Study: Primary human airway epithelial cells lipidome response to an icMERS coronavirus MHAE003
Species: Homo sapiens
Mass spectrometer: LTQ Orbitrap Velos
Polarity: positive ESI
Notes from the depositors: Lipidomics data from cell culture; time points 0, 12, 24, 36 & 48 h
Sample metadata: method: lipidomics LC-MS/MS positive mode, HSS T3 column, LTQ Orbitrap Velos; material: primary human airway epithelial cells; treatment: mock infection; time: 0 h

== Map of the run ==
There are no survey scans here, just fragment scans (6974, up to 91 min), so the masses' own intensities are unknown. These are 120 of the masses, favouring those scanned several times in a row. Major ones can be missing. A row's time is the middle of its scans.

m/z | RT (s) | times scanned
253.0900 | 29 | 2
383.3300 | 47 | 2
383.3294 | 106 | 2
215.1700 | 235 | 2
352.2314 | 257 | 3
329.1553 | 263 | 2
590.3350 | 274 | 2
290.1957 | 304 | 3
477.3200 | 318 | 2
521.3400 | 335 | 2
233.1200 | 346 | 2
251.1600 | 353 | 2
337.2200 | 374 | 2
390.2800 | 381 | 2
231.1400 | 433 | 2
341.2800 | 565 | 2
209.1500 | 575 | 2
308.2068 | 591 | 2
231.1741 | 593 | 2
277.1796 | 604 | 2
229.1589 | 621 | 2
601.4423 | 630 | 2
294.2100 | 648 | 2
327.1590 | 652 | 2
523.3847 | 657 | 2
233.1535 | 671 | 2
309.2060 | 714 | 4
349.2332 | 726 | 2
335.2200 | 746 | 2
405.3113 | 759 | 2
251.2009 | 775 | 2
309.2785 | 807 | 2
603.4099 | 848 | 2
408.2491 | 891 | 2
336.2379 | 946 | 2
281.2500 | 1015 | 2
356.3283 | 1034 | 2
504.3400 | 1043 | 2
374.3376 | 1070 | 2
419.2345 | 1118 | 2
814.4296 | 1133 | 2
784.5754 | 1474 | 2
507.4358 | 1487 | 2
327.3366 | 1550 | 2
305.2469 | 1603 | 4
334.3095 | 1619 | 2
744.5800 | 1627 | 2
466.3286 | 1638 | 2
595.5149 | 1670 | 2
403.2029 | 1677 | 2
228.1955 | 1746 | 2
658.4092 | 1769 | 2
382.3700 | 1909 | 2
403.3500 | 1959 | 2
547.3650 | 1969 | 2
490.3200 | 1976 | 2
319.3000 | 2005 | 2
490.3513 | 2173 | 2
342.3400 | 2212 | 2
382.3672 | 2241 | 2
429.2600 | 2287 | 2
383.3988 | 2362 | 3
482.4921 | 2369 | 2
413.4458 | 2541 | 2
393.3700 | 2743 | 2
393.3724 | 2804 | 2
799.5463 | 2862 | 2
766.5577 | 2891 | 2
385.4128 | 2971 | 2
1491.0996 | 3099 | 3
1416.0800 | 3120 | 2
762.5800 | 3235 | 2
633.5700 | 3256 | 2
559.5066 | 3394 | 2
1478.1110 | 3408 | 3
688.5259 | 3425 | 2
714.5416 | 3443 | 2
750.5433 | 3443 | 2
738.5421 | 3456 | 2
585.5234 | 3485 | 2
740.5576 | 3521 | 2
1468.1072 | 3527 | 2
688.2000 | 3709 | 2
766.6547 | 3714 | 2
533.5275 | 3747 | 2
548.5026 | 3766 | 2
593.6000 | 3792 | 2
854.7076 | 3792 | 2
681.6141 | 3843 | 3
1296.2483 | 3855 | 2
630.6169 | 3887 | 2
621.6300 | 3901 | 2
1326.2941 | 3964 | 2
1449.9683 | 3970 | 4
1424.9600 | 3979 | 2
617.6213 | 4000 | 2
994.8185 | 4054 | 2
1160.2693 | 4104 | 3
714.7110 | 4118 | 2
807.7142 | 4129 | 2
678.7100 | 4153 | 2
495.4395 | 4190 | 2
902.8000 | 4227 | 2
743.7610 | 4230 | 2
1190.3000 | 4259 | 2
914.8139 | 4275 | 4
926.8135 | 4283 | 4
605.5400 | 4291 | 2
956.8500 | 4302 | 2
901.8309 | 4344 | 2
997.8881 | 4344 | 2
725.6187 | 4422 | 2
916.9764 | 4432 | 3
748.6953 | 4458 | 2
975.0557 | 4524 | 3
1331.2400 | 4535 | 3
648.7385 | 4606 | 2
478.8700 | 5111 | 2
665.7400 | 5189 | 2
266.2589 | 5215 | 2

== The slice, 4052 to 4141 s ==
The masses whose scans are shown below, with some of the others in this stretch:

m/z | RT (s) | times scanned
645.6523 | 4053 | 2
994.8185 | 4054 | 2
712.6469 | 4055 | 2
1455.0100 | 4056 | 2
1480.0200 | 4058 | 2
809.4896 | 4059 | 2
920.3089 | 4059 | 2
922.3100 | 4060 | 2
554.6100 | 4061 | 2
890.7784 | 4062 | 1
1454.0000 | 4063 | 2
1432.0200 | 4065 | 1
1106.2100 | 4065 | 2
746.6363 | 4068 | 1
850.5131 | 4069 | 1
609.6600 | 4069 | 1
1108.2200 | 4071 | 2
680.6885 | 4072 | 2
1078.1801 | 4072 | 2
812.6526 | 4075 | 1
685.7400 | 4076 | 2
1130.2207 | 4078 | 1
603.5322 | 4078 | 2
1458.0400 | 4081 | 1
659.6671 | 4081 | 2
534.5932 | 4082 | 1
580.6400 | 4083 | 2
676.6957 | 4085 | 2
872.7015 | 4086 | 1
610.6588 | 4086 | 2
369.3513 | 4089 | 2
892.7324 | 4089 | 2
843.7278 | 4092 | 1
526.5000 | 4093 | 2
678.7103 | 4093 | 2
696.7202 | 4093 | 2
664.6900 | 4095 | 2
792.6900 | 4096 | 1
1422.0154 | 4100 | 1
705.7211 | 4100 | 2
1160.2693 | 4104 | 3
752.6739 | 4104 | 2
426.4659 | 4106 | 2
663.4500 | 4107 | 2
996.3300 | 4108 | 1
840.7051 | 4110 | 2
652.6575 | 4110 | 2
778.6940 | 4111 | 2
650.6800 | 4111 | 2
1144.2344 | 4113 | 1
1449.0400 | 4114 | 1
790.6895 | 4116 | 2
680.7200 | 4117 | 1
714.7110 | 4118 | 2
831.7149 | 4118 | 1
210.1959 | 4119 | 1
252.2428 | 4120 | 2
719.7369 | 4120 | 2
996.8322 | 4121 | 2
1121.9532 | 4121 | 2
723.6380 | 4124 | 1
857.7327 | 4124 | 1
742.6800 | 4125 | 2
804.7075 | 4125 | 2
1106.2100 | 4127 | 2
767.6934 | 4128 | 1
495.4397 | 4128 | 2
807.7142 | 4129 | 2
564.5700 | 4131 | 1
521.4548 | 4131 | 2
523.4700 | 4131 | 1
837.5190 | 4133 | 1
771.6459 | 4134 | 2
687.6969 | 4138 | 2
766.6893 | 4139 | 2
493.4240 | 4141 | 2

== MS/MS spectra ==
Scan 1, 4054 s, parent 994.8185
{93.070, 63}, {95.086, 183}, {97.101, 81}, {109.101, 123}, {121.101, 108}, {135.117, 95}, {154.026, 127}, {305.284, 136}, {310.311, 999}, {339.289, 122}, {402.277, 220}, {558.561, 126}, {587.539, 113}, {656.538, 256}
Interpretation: Ion C59H113NO8P+, likely [M+H]+ of C59H112NO8P; structure open. Estimated probability 0.77.
Assigned peaks: 656.538 C38H75NO5P+; 587.539 C39H71O3+; 558.561 C38H72NO+; 339.289 C21H39O3+; 310.311 C20H40NO+; 305.284 C21H37O+; 154.026 C3H9NO4P+; 135.117 C10H15+; 121.101 C9H13+; 109.101 C8H13+; 97.101 C7H13+; 95.086 C7H11+; 93.070 C7H9+

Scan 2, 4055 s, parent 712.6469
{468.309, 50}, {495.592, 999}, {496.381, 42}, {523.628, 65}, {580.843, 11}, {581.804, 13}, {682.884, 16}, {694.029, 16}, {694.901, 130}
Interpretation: Ion formula C43H86NO6+; adduct and structure open. A better scan would help confirm this.

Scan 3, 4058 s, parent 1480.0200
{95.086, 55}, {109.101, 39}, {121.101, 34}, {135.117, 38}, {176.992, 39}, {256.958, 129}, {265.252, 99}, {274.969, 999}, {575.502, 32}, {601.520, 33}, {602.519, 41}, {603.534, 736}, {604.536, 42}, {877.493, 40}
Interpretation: Ion C81H150NaO17P2+, likely [M+Na]+ of C81H150O17P2; structure open. Estimated probability 0.74. Class: Glycerophospholipids.
Assigned peaks: 274.969 C3H10NaO9P2+; 265.252 C18H33O+; 256.958 C3H8NaO8P2+; 95.086 C7H11+

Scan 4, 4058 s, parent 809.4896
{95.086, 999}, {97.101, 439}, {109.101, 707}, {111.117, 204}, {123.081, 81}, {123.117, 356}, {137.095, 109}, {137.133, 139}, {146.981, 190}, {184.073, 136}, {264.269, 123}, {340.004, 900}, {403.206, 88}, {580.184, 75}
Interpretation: Low-mass fragments fit 137.133 C10H17+, 123.117 C9H15+, 111.117 C8H15+, 109.101 C8H13+, 97.101 C7H13+, 95.086 C7H11+. No formula scored well. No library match.

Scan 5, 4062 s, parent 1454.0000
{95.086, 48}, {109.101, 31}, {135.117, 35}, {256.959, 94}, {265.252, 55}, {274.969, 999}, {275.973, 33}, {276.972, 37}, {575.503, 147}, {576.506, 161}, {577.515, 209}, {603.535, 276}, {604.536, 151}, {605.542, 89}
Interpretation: Best ion formula, uncertain: C79H146NaO17P2+. What was isolated is the M+2 isotope of that ion. Estimated probability 0.76.

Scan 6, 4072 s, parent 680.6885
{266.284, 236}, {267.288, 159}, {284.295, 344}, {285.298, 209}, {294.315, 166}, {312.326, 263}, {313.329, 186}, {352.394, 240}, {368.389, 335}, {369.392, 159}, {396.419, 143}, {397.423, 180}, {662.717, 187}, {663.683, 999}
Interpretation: Ion formula C44H90NO3+; adduct and structure open.

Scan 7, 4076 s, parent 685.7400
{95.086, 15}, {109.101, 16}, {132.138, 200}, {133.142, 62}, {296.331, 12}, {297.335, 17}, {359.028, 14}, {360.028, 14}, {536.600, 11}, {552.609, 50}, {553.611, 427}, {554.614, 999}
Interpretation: Reads as inorganic or metal-containing ion. A better scan would help confirm this. Estimated probability 0.77.

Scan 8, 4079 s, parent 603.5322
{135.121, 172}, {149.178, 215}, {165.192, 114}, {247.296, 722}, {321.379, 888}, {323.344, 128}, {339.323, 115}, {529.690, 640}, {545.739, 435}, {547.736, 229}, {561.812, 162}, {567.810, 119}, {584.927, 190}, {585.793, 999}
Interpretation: Best ion formula, uncertain: C39H71O4+.

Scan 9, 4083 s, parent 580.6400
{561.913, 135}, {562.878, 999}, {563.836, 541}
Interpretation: Ion formula C39H82NO+; adduct and structure open. A better scan would help confirm this.

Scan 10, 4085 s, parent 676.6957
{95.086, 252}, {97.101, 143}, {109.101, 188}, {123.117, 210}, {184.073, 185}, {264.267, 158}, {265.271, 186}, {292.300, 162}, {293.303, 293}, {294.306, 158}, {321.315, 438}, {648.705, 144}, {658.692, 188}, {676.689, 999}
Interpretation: Precursor loses CO to 648.705. Low-mass fragments fit 123.117 C9H15+, 109.101 C8H13+, 97.101 C7H13+, 95.086 C7H11+. No formula scored well. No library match.

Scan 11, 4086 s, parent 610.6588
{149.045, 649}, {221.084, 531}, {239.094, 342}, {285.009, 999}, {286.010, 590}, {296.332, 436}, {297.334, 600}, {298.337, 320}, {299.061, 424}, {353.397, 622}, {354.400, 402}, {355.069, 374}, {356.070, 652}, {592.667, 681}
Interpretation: No formula scored well. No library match.

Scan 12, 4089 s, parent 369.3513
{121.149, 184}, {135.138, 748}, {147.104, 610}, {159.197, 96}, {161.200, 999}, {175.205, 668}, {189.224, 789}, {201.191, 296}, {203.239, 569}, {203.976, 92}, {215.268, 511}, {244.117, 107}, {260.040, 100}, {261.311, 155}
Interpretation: Ion formula C27H45+; adduct and structure open. A better scan would help confirm this. Much of the strong signal is not assigned to this ion.

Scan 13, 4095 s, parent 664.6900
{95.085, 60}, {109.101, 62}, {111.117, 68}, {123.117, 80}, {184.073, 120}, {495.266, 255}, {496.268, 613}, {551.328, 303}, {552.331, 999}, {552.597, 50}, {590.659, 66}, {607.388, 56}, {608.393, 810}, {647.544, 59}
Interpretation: Best ion formula, uncertain: C44H90NO2+. A better scan would help confirm this.

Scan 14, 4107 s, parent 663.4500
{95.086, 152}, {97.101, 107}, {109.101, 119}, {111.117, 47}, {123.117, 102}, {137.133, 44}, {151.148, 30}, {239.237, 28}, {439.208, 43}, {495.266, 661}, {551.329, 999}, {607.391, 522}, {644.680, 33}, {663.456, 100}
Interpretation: [M+H]+ of C42H63O4P, probably Tris(2,4-di-tert-butylphenyl)phosphate, CC(C)(C)c1ccc(OP(=O)(Oc2ccc(C(C)(C)C)cc2C(C)(C)C)Oc2ccc(C(C)(C)C)cc2C(C)(C)C)c(C(C)(C)C)c1. Estimated probability 0.77. Class: Organic phosphoric acids and derivatives.
Assigned peaks: 663.456 C42H64O4P+ (precursor); 607.391 C38H56O4P+ loss of C4H8; 551.329 C34H48O4P+; 495.266 C30H40O4P+; 137.133 C10H17+; 123.117 C9H15+; 111.117 C8H15+; 109.101 C8H13+; 97.101 C7H13+; 95.086 C7H11+
Candidates for C42H63O4P [M+H]+, with the chance of each: Tris(2,4-di-tert-butylphenyl)phosphate, CC(C)(C)c1ccc(OP(=O)(Oc2ccc(C(C)(C)C)cc2C(C)(C)C)Oc2ccc(C(C)(C)C)cc2C(C)(C)C)c(C(C)(C)C)c1, p=77%; tris(3,5-ditert-butylphenyl) phosphate, CC(C)(C)c1cc(OP(=O)(Oc2cc(C(C)(C)C)cc(C(C)(C)C)c2)Oc2cc(C(C)(C)C)cc(C(C)(C)C)c2)cc(C(C)(C)C)c1, p=4%; not listed, p=19%

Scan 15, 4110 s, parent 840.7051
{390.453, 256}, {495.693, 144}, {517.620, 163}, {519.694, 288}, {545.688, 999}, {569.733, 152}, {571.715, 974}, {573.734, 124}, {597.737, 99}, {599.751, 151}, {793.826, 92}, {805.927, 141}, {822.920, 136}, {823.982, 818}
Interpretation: Ion formula C53H94NO6+; adduct and structure open. A better scan would help confirm this.

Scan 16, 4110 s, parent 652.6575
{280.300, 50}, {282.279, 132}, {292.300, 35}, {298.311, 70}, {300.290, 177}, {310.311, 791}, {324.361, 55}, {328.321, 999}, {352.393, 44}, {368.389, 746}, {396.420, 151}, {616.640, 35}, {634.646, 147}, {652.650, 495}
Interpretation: Likely the lipid Cer 42:0;O2 (C42H85NO3, [M+H]+). Estimated probability 0.83.
Assigned peaks: 634.646 C42H84NO2+ loss of H2O; 396.420 C26H54NO+; 368.389 C24H50NO+; 352.393 C24H50N+; 328.321 C20H42NO2+; 324.361 C22H46N+; 310.311 C20H40NO+; 300.290 C18H38NO2+; 298.311 C19H40NO+; 282.279 C18H36NO+; 280.300 C19H38N+

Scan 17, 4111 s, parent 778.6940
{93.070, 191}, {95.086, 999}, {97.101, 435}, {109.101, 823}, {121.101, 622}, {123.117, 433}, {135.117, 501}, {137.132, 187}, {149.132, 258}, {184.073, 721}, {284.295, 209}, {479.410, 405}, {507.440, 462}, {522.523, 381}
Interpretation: Low-mass fragments fit 149.132 C11H17+, 137.132 C10H17+, 135.117 C10H15+, 123.117 C9H15+, 121.101 C9H13+, 109.101 C8H13+, 97.101 C7H13+, 95.086 C7H11+, 93.070 C7H9+. No formula scored well. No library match.

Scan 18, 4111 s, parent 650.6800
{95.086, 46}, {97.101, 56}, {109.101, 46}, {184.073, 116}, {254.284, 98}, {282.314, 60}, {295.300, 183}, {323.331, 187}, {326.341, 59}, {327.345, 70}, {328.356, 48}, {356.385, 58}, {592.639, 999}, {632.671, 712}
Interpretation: C43H88NO2+ fits the precursor's mass; [M+H]+ of C43H87NO2. Structure not assigned.
Assigned peaks: 632.671 C43H86NO+ loss of H2O; 592.639 C40H82NO+ loss of C3H6O; 328.356 C21H46NO+; 326.341 C21H44NO+; 323.331 C22H43O+; 295.300 C20H39O+; 282.314 C19H40N+; 254.284 C17H36N+; 109.101 C8H13+; 97.101 C7H13+; 95.086 C7H11+

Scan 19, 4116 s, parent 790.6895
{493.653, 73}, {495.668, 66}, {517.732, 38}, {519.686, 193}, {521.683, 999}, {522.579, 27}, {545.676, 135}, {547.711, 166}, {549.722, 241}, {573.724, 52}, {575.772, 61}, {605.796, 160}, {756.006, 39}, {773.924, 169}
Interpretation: Ion formula C49H92NO6+; adduct and structure open. A better scan would help confirm this.

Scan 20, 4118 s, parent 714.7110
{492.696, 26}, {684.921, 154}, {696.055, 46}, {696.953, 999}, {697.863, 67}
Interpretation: Ion formula C48H92NO2+; adduct and structure open. A better scan would help confirm this. Much of the strong signal is not assigned to this ion.

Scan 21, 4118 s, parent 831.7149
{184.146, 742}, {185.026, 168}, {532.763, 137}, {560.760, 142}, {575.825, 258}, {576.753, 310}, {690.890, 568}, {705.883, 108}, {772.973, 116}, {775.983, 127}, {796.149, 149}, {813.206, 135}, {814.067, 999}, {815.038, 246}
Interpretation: Ion formula C51H95N2O6+; adduct and structure open. This ion alone may not settle the call. Much of the strong signal is not assigned to this ion.

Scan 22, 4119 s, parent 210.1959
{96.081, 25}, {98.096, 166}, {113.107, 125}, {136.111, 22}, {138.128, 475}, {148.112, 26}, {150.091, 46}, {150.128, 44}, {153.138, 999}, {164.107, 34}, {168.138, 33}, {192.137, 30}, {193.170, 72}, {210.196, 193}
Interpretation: Ion C12H24N3+, likely [M+H]+ of C12H23N3; structure open. Estimated probability 0.85.
Assigned peaks: 210.196 C12H24N3+ (precursor); 193.170 C12H21N2+ loss of NH3; 153.138 C9H17N2+ loss of C3H7N; 150.128 C10H16N+ loss of C2H8N2; 138.128 C9H16N+ loss of C3H8N2; 113.107 C6H13N2+ loss of C6H11N; 98.096 C6H12N+

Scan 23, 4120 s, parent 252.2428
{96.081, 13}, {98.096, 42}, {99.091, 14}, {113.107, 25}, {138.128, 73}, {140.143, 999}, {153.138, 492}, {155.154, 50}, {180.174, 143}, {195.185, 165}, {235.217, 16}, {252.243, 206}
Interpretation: Ion C15H30N3+, likely [M+H]+ of C15H29N3; structure open. Estimated probability 0.98.
Assigned peaks: 252.243 C15H30N3+ (precursor); 195.185 C12H23N2+ loss of C3H7N; 180.174 C12H22N+ loss of C3H8N2; 155.154 C9H19N2+ loss of C6H11N; 153.138 C9H17N2+ loss of C6H13N; 140.143 C9H18N+; 138.128 C9H16N+; 98.096 C6H12N+

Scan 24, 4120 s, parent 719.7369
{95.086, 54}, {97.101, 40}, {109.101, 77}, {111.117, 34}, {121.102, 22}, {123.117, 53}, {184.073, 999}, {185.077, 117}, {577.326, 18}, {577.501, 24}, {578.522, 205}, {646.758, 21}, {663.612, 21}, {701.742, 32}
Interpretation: Low-mass fragments fit 123.117 C9H15+, 109.101 C8H13+, 95.086 C7H11+. No formula scored well. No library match.

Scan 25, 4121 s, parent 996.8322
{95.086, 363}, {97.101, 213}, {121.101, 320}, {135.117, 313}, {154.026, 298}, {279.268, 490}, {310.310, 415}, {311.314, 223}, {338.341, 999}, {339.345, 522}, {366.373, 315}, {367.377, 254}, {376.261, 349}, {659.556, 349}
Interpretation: Ion C59H115NO8P+, likely [M+H]+ of C59H114NO8P; structure open. Estimated probability 0.75.
Assigned peaks: 366.373 C24H48NO+; 338.341 C22H44NO+; 310.310 C20H40NO+; 279.268 C19H35O+; 154.026 C3H9NO4P+; 135.117 C10H15+; 121.101 C9H13+; 97.101 C7H13+; 95.086 C7H11+
Candidates for C59H114NO8P [M+H]+, with the chance of each: CCCCCCCCC=CCCCCCCCC(=O)OC(COC=CCCCCCCCCCCCCCCCC)COP(=O)(O)OCCNC(=O)CCCCCCCCCCCCCCCCC, p=21%; not listed, p=79%

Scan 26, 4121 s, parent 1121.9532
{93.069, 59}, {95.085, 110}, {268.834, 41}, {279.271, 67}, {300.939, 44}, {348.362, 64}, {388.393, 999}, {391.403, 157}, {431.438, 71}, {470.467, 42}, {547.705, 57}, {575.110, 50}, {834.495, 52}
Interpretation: Low-mass fragments fit 95.085 C7H11+, 93.069 C7H9+. No formula scored well. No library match.

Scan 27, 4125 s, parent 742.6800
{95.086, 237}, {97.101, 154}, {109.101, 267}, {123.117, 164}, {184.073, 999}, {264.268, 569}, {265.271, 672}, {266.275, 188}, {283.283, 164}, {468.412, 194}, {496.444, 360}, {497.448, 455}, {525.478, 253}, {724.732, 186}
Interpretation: Low-mass fragments fit 123.117 C9H15+, 109.101 C8H13+, 97.101 C7H13+, 95.086 C7H11+. No formula scored well. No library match.

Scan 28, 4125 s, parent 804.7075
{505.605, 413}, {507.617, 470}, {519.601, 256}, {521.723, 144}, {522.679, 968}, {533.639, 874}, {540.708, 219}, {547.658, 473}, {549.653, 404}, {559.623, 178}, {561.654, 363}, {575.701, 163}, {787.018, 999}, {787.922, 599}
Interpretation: Ion formula C50H94NO6+; adduct and structure open. A better scan would help confirm this.

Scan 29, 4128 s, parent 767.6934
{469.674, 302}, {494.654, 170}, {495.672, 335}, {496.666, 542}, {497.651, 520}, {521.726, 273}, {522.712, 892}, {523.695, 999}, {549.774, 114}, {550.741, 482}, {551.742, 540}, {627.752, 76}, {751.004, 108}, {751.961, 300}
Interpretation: Best ion formula, uncertain: C47H92NO6+. What was isolated is the M+1 isotope of that ion.

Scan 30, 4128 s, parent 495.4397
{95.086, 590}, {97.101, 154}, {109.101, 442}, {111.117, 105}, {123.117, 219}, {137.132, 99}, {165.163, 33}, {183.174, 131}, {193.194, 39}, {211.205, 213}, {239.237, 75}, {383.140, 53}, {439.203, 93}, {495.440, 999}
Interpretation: Best ion formula, uncertain: C31H59O4+.
Assigned peaks: 495.440 C31H59O4+ (precursor); 239.237 C16H31O+; 211.205 C14H27O+; 193.194 C14H25+; 183.174 C12H23O+; 165.163 C12H21+; 137.132 C10H17+; 123.117 C9H15+; 111.117 C8H15+; 109.101 C8H13+; 97.101 C7H13+; 95.086 C7H11+

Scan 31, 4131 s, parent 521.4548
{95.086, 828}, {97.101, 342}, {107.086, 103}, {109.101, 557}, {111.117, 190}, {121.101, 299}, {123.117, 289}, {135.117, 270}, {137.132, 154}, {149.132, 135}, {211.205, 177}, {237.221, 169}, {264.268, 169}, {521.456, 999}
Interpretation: Ion formula C33H61O4+; adduct and structure open. Estimated probability 1.00. Class: Glycerolipids.
Assigned peaks: 521.456 C33H61O4+ (precursor); 237.221 C16H29O+; 211.205 C14H27O+; 149.132 C11H17+; 137.132 C10H17+; 135.117 C10H15+; 123.117 C9H15+; 121.101 C9H13+; 111.117 C8H15+; 109.101 C8H13+; 107.086 C8H11+; 97.101 C7H13+; 95.086 C7H11+

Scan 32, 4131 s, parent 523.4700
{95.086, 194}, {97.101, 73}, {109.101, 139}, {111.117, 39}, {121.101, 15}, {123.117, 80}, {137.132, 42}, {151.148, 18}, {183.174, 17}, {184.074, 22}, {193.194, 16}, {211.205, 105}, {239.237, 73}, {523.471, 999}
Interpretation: Best ion formula, uncertain: C33H63O4+.
Assigned peaks: 523.471 C33H63O4+ (precursor); 239.237 C16H31O+; 211.205 C14H27O+; 193.194 C14H25+; 183.174 C12H23O+; 151.148 C11H19+; 137.132 C10H17+; 123.117 C9H15+; 121.101 C9H13+; 111.117 C8H15+; 109.101 C8H13+; 97.101 C7H13+; 95.086 C7H11+

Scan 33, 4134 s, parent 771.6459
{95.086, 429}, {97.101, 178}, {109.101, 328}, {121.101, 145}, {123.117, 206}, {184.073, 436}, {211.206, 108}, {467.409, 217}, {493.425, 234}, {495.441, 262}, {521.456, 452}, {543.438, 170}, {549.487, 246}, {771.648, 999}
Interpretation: Low-mass fragments fit 123.117 C9H15+, 121.101 C9H13+, 109.101 C8H13+, 97.101 C7H13+, 95.086 C7H11+. No formula scored well. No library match.

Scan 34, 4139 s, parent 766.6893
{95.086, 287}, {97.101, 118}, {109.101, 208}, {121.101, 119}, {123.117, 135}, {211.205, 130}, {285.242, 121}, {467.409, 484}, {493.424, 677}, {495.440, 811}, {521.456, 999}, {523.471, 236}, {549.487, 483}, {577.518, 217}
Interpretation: Lipid: TG 44:1 (C47H88O6, [M+NH4]+).
Assigned peaks: 577.518 C37H69O4+; 549.487 C35H65O4+; 523.471 C33H63O4+; 521.456 C33H61O4+; 495.440 C31H59O4+; 493.424 C31H57O4+; 467.409 C29H55O4+; 285.242 C17H33O3+; 211.205 C14H27O+; 123.117 C9H15+; 121.101 C9H13+; 109.101 C8H13+; 97.101 C7H13+; 95.086 C7H11+

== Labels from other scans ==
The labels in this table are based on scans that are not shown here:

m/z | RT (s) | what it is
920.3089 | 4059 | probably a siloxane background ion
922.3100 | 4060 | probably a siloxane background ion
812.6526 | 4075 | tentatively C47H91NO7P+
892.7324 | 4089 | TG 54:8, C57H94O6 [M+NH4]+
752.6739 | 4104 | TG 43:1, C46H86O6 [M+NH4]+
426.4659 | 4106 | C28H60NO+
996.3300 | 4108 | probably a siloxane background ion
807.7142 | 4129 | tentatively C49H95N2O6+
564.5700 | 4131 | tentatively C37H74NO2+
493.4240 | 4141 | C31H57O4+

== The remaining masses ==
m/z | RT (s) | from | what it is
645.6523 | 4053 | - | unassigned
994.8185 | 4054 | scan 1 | probably C59H112NO8P [M+H]+
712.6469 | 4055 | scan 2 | probably C43H86NO6+
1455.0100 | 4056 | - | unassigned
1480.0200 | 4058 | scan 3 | probably C81H150O17P2 [M+Na]+
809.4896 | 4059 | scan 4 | unassigned
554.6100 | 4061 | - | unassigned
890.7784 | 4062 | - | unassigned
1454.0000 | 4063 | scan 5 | perhaps an isotope peak of C79H146NaO17P2+
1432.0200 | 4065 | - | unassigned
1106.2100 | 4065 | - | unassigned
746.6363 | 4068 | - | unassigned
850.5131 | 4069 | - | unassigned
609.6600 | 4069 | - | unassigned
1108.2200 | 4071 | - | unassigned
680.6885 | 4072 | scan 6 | probably C44H90NO3+
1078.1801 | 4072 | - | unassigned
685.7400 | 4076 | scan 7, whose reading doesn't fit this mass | unassigned
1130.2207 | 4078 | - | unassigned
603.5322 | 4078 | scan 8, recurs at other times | tentatively C39H71O4+ (perhaps background, or a peak's tail)
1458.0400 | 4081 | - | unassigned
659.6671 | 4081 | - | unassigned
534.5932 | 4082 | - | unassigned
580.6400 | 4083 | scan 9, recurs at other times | probably C39H82NO+ (perhaps background, or a peak's tail)
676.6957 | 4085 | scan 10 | unassigned
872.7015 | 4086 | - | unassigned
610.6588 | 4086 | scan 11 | unassigned
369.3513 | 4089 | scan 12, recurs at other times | probably C27H45+ (the spectrum may be mixed) (perhaps background, or a peak's tail)
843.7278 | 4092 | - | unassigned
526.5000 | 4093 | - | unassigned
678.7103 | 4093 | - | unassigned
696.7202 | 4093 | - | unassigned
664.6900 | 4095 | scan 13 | tentatively C44H90NO2+
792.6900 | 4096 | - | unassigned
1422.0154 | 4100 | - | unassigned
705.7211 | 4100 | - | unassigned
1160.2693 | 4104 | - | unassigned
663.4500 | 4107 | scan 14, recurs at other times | likely Tris(2,4-di-tert-butylphenyl)phosphate, C42H63O4P [M+H]+, usually a lab contaminant (perhaps background, or a peak's tail)
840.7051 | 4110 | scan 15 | probably C53H94NO6+
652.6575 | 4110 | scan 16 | likely Cer 42:0;O2, C42H85NO3 [M+H]+
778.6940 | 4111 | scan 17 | unassigned
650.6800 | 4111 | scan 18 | probably C43H87NO2 [M+H]+
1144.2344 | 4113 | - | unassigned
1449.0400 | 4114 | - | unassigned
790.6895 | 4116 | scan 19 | probably C49H92NO6+
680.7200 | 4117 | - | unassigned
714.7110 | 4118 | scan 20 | probably C48H92NO2+ (the spectrum may be mixed)
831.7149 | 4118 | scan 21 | probably C51H95N2O6+ (the spectrum may be mixed)
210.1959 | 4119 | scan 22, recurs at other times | probably C12H23N3 [M+H]+ (perhaps background, or a peak's tail)
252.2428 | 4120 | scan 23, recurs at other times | probably C15H29N3 [M+H]+ (perhaps background, or a peak's tail)
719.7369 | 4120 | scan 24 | unassigned
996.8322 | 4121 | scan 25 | probably C59H114NO8P [M+H]+
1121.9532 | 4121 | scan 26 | unassigned
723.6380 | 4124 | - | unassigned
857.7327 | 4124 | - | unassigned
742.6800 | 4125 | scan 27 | unassigned
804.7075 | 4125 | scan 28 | probably C50H94NO6+
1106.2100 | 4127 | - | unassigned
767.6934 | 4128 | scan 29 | perhaps an isotope peak of C47H92NO6+
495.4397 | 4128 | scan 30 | tentatively C31H59O4+
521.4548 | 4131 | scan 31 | C33H61O4+
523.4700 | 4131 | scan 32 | tentatively C33H63O4+
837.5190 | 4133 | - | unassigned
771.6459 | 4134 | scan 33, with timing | probably [M+Na]+ of the molecule that gives 766.6893 (TG 44:1)
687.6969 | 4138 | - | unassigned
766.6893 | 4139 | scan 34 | TG 44:1, C47H88O6 [M+NH4]+

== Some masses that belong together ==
- At 4139 s, 2 masses probably come from one molecule, TG 44:1 (C47H88O6): 766.6893 [M+NH4]+ and 771.6459 [M+Na]+.